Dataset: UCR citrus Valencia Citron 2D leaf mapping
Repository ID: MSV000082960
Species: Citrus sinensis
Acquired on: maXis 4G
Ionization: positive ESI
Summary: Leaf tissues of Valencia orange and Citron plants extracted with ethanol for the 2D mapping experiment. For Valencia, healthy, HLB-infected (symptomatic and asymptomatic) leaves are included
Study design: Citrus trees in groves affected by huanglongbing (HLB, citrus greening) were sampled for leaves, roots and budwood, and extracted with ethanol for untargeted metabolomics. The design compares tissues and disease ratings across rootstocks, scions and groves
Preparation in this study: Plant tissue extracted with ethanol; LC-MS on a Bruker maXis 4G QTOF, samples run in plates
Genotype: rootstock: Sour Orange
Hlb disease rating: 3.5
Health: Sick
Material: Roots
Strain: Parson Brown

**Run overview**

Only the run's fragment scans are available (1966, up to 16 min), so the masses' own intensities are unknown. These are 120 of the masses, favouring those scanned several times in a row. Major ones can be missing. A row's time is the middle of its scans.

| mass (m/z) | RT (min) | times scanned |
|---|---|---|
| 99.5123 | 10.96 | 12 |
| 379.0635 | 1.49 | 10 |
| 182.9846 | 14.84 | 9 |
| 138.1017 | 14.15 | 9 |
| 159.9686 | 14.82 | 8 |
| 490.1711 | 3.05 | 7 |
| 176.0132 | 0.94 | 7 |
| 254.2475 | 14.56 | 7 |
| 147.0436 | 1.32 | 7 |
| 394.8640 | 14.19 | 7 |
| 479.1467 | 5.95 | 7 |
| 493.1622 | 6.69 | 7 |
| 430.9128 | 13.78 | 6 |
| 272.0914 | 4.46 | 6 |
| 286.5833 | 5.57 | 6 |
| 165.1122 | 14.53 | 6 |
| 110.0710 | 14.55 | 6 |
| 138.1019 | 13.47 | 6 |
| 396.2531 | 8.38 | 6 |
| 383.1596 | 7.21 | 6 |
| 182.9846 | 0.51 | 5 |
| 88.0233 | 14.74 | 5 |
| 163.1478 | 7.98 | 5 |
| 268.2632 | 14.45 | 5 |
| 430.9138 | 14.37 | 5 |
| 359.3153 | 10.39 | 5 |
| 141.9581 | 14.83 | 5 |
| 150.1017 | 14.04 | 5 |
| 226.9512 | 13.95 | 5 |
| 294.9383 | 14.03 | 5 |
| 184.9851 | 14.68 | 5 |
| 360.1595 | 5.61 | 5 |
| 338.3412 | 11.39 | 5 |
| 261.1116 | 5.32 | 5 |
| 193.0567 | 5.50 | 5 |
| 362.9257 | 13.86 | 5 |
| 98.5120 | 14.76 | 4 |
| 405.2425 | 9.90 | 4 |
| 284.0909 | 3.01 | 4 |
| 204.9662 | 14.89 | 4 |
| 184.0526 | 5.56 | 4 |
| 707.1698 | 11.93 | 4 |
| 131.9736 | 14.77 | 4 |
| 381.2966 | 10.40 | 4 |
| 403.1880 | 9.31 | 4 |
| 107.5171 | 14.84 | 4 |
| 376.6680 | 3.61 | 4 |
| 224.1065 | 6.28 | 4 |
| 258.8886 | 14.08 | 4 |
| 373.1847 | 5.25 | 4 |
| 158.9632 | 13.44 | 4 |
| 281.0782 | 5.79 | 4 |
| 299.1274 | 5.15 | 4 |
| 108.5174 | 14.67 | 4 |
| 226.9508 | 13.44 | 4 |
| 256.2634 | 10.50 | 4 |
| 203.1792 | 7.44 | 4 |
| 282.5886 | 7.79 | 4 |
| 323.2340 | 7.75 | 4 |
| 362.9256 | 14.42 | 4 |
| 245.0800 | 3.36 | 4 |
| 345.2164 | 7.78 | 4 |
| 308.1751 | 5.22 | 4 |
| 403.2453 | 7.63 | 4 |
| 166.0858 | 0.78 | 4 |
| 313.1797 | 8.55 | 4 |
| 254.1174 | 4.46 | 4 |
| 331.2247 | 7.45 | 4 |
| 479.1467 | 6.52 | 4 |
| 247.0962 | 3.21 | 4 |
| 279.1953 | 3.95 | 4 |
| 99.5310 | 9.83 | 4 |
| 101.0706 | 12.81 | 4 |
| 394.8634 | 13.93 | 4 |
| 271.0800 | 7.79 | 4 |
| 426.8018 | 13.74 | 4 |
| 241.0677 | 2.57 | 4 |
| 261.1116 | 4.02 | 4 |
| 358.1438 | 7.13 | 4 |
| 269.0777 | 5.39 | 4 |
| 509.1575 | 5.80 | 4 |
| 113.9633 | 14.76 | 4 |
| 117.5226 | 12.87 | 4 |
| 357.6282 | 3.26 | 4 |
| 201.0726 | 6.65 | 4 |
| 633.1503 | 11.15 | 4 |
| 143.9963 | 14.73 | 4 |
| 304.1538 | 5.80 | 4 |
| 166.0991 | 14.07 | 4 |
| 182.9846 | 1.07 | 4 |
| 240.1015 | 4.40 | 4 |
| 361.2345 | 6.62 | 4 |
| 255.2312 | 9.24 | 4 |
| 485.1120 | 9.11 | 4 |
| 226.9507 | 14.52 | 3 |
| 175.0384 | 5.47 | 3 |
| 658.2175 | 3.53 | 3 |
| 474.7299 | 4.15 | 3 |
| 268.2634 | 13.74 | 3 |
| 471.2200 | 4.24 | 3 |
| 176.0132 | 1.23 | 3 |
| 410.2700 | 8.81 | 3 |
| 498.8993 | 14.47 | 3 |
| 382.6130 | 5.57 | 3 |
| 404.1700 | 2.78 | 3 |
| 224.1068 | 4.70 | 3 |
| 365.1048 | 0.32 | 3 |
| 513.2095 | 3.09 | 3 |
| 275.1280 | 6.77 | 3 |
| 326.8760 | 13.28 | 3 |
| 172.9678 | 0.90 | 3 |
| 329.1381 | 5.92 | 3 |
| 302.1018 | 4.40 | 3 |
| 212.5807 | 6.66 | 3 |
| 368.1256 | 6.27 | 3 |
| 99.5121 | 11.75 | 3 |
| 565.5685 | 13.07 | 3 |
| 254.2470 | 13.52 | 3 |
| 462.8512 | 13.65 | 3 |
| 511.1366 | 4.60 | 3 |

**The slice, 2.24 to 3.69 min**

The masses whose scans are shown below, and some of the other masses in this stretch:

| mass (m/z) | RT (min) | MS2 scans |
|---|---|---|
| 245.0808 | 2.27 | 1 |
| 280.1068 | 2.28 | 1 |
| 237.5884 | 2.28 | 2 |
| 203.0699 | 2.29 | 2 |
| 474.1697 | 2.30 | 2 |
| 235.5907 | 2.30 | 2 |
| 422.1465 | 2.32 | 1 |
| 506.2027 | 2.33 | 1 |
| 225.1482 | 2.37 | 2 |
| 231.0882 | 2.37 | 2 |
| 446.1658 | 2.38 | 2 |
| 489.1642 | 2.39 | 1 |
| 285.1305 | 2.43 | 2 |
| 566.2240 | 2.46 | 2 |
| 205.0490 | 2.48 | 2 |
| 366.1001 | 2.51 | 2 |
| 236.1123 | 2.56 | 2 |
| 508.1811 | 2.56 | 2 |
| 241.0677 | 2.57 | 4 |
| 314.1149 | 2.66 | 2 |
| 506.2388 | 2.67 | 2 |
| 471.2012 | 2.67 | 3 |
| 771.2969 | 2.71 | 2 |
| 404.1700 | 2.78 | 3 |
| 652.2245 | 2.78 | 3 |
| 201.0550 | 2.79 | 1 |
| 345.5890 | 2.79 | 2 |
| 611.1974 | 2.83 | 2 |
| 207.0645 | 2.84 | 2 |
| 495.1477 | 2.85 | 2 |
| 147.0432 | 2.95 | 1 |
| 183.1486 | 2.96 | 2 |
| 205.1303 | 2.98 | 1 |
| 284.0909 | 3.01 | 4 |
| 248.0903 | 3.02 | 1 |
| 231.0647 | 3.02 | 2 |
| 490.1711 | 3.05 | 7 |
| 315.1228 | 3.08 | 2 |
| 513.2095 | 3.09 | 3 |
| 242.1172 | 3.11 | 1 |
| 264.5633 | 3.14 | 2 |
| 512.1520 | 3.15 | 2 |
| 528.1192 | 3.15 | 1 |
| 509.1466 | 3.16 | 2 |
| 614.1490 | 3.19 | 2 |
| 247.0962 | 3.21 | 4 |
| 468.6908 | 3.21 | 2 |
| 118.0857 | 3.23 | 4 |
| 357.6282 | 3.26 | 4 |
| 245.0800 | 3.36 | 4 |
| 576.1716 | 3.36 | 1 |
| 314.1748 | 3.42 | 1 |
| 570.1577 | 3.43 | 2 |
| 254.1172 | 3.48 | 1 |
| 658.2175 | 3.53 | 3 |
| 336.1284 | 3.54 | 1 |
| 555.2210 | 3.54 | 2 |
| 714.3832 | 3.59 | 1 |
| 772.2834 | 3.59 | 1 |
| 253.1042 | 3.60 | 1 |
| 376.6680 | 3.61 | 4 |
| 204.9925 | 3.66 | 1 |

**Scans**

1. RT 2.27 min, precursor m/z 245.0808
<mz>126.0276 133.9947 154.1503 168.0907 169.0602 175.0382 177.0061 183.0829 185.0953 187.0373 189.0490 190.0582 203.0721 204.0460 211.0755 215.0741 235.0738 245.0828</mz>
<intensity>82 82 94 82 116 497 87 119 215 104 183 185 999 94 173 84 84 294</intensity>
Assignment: Ion formula probably C14H13O4+.

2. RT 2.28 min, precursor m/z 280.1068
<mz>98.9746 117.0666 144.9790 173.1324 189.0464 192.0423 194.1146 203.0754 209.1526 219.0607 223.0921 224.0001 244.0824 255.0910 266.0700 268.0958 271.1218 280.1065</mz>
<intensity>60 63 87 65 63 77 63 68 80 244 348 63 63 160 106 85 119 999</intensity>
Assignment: No confident formula. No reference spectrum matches.

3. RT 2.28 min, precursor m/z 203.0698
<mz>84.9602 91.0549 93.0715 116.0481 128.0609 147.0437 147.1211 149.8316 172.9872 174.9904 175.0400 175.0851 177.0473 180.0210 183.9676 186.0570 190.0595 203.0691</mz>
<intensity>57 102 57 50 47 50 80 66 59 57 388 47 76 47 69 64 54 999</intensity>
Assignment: Ion formula probably C12H11O3+.

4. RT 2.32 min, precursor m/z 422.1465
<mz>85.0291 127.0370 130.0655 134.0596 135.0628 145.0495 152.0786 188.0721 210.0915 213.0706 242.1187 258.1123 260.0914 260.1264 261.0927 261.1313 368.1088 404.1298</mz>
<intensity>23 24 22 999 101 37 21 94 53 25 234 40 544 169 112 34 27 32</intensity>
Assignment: Losses from the precursor: C6H10O5 to 260.0914. No confident formula. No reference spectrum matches.

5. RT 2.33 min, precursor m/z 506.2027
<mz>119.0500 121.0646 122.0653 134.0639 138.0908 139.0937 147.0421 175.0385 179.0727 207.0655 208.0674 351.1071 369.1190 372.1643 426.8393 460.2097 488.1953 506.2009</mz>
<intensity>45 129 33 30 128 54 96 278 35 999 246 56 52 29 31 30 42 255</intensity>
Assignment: Likely formula C25H31NO10 ([M+H]+, ion C25H32NO10+).
Assigned peaks:
  506.2009 C25H32NO10+ precursor
  488.1953 C25H30NO9+ (loss of H2O)
  369.1190 C17H21O9+ (loss of C8H11NO)
  351.1071 C17H19O8+ (loss of C8H13NO2)
  207.0655 C11H11O4+
  175.0385 C10H7O3+
  138.0908 C8H12NO+
  121.0646 C8H9O+
  119.0500 C8H7O+
Ranked candidates for C25H31NO10 [M+H]+:
  COc1cc(C=CC(=O)OCC2OC(Oc3ccc(CCN)cc3)C(O)C(O)C2O)cc(OC)c1O (in silico): 0.19
  none of these: 0.81

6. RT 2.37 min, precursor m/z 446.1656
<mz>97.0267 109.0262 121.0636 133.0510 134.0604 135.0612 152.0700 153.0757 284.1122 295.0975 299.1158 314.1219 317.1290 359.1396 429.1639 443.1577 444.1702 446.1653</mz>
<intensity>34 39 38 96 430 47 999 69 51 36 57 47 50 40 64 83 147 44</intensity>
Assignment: Likely formula C19H27NO11 ([M+H]+, ion C19H28NO11+).
Assigned peaks:
  446.1653 C19H28NO11+ precursor
  314.1219 C14H20NO7+ (loss of C5H8O4)
  284.1122 C13H18NO6+ (loss of C6H10O5)
  152.0700 C8H10NO2+
  134.0604 C8H8NO+
Ranked candidates for C19H27NO11 [M+H]+:
  Lucuminamide, NC(=O)C(OC1OC(COC2OCC(O)C(O)C2O)C(O)C(O)C1O)c1ccccc1: 0.07
  CNc1ccccc1C(=O)OC1OC(COC2OCC(O)C(O)C2O)C(O)C(O)C1O (in silico): 0.05
  CNc1ccccc1C(=O)OC1OC(COC2OCC(O)(CO)C2O)C(O)C(O)C1O (in silico): 0.03
  none of these: 0.85

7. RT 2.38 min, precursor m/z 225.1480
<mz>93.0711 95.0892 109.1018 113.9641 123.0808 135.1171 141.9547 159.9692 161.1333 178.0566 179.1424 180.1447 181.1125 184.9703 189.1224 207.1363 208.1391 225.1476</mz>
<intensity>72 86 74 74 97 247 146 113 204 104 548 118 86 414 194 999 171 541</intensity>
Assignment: The ion is C13H21O3+.
Assigned peaks:
  225.1476 C13H21O3+ precursor
  207.1363 C13H19O2+ (loss of H2O)
  179.1424 C12H19O+ (loss of CH2O2)
  161.1333 C12H17+ (loss of CH2O2 + H2O)
  135.1171 C10H15+ (loss of C3H6O3)
  123.0808 C8H11O+ (loss of C5H10O2)
  109.1018 C8H13+ (loss of C5H8O3)
  93.0711 C7H9+ (loss of C6H12O3)

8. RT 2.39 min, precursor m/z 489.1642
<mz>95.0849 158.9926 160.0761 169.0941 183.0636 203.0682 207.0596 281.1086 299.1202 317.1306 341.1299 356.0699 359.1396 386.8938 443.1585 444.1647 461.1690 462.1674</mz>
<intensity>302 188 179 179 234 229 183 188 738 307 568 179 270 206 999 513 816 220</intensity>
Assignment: Losses from the precursor: CO to 461.1690, CH2O2 to 443.1585. Ranked ion formulas (unconfirmed): C27H25N2O7+, score 0.18. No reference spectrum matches.

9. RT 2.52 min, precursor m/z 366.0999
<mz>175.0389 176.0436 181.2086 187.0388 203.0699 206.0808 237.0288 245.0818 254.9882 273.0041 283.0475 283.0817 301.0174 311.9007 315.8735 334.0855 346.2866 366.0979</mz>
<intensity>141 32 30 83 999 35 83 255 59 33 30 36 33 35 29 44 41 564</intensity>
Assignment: The ion is C17H20NO6S+. Class: Coumarins and derivatives.
Assigned peaks:
  366.0979 C17H20NO6S+ precursor
  203.0699 C12H11O3+ (loss of C5H9NO3S)
  187.0388 C11H7O3+ (loss of C6H13NO3S)
  175.0389 C10H7O3+ (loss of C7H13NO3S)

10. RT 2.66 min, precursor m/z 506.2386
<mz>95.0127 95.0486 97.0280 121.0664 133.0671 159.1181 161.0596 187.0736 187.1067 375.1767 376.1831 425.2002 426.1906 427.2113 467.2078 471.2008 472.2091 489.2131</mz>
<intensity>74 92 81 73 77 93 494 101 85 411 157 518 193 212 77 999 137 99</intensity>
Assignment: The ion is C26H36NO9+.
Assigned peaks:
  489.2131 C26H33O9+ (loss of NH3)
  471.2008 C26H31O8+ (loss of H2O + NH3)
  427.2113 C25H31O6+ (loss of CH5NO3)
  426.1906 C24H28NO6+
  375.1767 C21H27O6+ (loss of C5H9NO3)
  187.0736 C12H11O2+
  161.0596 C10H9O2+
  159.1181 C12H15+
  97.0280 C5H5O2+
  95.0486 C6H7O+
  95.0127 C5H3O2+

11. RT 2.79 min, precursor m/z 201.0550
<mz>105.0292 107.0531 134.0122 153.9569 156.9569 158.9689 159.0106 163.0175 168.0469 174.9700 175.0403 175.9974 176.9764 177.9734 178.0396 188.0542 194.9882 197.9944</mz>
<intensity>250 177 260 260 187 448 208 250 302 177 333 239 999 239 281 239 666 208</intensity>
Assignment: Ion formula probably C12H9O3+. May be an in-source fragment.

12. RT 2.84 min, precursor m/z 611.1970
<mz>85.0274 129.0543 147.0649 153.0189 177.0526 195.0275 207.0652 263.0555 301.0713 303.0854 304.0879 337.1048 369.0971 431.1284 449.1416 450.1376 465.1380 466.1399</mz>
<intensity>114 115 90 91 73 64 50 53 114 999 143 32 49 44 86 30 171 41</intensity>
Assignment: [M+H]+ of C28H34O15: Neohesperidin, COc1ccc(C2CC(=O)c3c(O)cc(OC4OC(CO)C(O)C(O)C4OC4OC(C)C(O)C(O)C4O)cc3O2)cc1O, or an isomer much like it.
Assigned peaks:
  465.1380 C22H25O11+ (loss of C6H10O4)
  449.1416 C22H25O10+ (loss of C6H10O5)
  369.0971 C20H17O7+
  303.0854 C16H15O6+
  301.0713 C16H13O6+
  263.0555 C13H11O6+
  207.0652 C11H11O4+
  195.0275 C9H7O5+
  153.0189 C7H5O4+
  147.0649 C6H11O4+
  129.0543 C6H9O3+
  85.0274 C4H5O2+

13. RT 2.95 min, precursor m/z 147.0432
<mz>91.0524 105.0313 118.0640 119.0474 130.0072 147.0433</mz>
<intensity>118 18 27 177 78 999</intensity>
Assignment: The ion is C9H7O2+. A better scan would help confirm this.

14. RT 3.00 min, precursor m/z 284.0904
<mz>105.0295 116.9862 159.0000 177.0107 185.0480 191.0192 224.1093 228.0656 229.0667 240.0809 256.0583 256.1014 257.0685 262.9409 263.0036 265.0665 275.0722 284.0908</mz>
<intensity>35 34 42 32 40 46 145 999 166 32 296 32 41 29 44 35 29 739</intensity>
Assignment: Ion formula probably C16H14NO4+. A better scan would help confirm this.
Assigned peaks:
  284.0908 C16H14NO4+ precursor
  256.0583 C14H10NO4+ (loss of C2H4)
  228.0656 C13H10NO3+ (loss of C3H4O)

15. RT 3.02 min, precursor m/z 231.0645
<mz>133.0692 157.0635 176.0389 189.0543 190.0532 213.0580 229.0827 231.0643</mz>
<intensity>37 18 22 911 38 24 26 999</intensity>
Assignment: The ion is C13H11O4+. A better scan would help confirm this.
Assigned peaks:
  231.0643 C13H11O4+ precursor
  189.0543 C11H9O3+ (loss of C2H2O)

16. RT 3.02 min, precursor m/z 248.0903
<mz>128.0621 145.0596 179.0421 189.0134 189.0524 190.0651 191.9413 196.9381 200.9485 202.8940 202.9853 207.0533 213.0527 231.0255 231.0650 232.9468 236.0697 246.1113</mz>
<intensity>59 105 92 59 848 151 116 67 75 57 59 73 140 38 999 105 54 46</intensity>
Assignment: Ion formula probably C13H14NO4+. This ion alone may not settle the call. Much of the strong signal is not assigned to this ion.

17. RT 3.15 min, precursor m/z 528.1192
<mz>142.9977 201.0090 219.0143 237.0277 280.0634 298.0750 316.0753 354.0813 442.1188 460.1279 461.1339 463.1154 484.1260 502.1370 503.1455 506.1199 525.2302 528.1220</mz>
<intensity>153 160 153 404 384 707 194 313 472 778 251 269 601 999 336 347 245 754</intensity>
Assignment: Losses from the precursor: CO2 to 484.1260, C3H2O3 to 442.1188. Low-mass fragments fit 142.9977 C5H3O5+. No confident formula. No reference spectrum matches.

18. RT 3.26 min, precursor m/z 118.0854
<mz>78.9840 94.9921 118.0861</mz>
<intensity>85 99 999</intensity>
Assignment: Ion formula probably C5H12NO2+. A better scan would help confirm this.

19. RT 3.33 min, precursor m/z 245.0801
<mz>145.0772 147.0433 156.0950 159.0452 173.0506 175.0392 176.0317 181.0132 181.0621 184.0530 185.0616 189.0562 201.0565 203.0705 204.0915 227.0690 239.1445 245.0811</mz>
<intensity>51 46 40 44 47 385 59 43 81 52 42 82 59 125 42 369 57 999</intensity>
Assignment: The ion is C14H13O4+.
Assigned peaks:
  245.0811 C14H13O4+ precursor
  227.0690 C14H11O3+ (loss of H2O)
  203.0705 C12H11O3+ (loss of C2H2O)
  189.0562 C11H9O3+ (loss of C3H4O)
  175.0392 C10H7O3+ (loss of C4H6O)
  159.0452 C10H7O2+ (loss of C4H6O2)
  147.0433 C9H7O2+ (loss of C5H6O2)

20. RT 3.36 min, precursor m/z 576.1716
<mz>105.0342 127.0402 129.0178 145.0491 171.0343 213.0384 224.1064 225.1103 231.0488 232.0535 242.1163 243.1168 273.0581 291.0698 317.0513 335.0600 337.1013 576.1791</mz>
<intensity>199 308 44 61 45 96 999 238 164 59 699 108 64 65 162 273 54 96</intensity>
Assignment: Likely formula C27H29NO13 ([M+H]+, ion C27H30NO13+).
Assigned peaks:
  335.0600 C12H15O11+
  317.0513 C12H13O10+
  291.0698 C11H15O9+
  273.0581 C11H13O8+
  242.1163 C15H16NO2+
  231.0488 C9H11O7+
  224.1064 C15H14NO+
  213.0384 C9H9O6+
  145.0491 C6H9O4+
  129.0178 C5H5O4+
  127.0402 C6H7O3+
  105.0342 C7H5O+

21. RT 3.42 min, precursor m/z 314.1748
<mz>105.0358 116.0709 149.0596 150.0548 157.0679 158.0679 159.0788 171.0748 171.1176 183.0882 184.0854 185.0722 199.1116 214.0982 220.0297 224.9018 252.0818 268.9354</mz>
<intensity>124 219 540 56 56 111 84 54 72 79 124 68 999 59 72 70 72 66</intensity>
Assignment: Ion formula probably C19H24NO3+.
Assigned peaks:
  199.1116 C14H15O+ (loss of C5H9NO2)
  171.1176 C13H15+ (loss of C6H9NO3)
  150.0548 C8H8NO2+ (loss of C11H16O)
  149.0596 C9H9O2+ (loss of C10H15NO)
  116.0709 C5H10NO2+ (loss of C14H14O)

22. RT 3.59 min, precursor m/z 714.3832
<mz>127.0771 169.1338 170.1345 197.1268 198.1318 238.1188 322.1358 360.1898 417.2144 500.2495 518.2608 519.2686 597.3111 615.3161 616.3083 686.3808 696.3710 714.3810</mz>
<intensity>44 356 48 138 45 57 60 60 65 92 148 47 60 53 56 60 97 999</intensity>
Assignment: Likely formula C35H51N7O9 ([M+H]+, ion C35H52N7O9+). Class: Carboxylic acids and derivatives.
Assigned peaks:
  714.3810 C35H52N7O9+ precursor
  696.3710 C35H50N7O8+ (loss of H2O)
  615.3161 C30H43N6O8+ (loss of C5H9NO)
  238.1188 C11H16N3O3+
  169.1338 C9H17N2O+
Ranked candidates for C35H51N7O9 [M+H]+:
  CC(C)C1NC(=O)C2CCCN2C(=O)C(C(C)C)NC(=O)C2CCCN2C(=O)C(C(C)O)NC(=O)CNC(=O)C(Cc2ccc(O)cc2)NC1=O (in silico): 0.21
  none of these: 0.79

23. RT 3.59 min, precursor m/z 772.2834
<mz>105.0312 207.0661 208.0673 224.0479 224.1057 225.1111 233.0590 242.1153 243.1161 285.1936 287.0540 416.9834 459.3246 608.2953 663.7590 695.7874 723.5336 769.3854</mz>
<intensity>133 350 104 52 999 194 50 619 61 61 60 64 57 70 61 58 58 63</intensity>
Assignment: Ion formula probably C38H46NO16+.
Assigned peaks:
  459.3246 C32H43O2+
  287.0540 C15H11O6+
  233.0590 C16H9O2+
  224.1057 C15H14NO+
  207.0661 C11H11O4+

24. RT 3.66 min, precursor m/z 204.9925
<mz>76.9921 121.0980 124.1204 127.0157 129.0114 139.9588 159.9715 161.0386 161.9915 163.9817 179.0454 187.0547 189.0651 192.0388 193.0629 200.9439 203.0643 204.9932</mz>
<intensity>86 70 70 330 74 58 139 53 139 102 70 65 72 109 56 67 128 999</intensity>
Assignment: Likely formula C7H6Cl2N2O ([M+H]+, ion C7H7Cl2N2O+).

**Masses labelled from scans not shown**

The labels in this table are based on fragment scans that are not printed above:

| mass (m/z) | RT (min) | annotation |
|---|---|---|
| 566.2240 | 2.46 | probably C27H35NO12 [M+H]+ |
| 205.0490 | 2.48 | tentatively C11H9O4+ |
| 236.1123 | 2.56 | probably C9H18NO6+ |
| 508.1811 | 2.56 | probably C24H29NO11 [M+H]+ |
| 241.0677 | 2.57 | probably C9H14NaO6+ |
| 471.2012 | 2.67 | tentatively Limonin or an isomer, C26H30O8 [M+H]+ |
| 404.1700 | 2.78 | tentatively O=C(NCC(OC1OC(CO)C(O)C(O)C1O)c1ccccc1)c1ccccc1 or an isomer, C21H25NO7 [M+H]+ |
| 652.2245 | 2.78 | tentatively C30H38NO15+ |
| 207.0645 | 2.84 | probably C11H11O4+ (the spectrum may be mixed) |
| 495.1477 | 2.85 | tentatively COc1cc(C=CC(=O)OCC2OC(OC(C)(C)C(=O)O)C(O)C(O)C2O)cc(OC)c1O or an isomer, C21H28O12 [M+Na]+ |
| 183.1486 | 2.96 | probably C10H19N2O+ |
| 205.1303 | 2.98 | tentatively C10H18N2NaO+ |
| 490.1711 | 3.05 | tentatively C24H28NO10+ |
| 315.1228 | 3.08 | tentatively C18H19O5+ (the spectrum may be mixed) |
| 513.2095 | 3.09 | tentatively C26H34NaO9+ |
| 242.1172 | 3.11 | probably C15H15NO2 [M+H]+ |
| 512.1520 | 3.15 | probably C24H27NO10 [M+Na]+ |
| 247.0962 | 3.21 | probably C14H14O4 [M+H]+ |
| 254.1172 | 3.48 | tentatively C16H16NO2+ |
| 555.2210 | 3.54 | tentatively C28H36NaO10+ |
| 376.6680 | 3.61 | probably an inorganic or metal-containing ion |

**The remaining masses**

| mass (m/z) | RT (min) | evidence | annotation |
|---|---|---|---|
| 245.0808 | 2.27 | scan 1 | tentatively C14H13O4+ |
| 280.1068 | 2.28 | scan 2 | unknown |
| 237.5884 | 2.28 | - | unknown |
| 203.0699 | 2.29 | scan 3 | tentatively C12H11O3+ |
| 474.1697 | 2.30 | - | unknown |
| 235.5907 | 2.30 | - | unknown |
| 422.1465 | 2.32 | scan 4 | unknown |
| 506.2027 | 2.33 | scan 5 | probably C25H31NO10 [M+H]+ |
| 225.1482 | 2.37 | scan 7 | C13H21O3+ |
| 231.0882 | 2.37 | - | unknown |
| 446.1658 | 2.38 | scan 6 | probably C19H27NO11 [M+H]+ |
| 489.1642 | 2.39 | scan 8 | unknown |
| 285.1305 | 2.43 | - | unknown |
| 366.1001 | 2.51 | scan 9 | C17H20NO6S+ |
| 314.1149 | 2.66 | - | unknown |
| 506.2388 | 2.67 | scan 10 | C26H36NO9+ |
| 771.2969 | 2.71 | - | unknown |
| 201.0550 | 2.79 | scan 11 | tentatively C12H9O3+ |
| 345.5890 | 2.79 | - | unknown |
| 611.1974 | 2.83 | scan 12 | Neohesperidin or an isomer, C28H34O15 [M+H]+ |
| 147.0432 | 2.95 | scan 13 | probably C9H7O2+ |
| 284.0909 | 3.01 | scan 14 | tentatively C16H14NO4+ |
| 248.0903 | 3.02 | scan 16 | tentatively C13H14NO4+ (the spectrum may be mixed) |
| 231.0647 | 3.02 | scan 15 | probably C13H11O4+ |
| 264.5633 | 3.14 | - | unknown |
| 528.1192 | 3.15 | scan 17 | unknown |
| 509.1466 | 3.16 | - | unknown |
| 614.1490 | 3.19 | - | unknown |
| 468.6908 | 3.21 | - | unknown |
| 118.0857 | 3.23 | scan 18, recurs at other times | tentatively C5H12NO2+ (perhaps background, or a peak's tail) |
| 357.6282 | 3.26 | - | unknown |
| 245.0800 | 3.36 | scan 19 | C14H13O4+ |
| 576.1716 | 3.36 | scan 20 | probably C27H29NO13 [M+H]+ |
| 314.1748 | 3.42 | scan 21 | tentatively C19H24NO3+ |
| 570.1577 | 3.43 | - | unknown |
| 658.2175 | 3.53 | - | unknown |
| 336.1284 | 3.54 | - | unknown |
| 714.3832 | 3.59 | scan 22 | probably C35H51N7O9 [M+H]+ |
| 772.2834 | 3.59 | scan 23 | tentatively C38H46NO16+ |
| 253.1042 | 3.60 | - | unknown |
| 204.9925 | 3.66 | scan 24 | probably C7H6Cl2N2O [M+H]+ |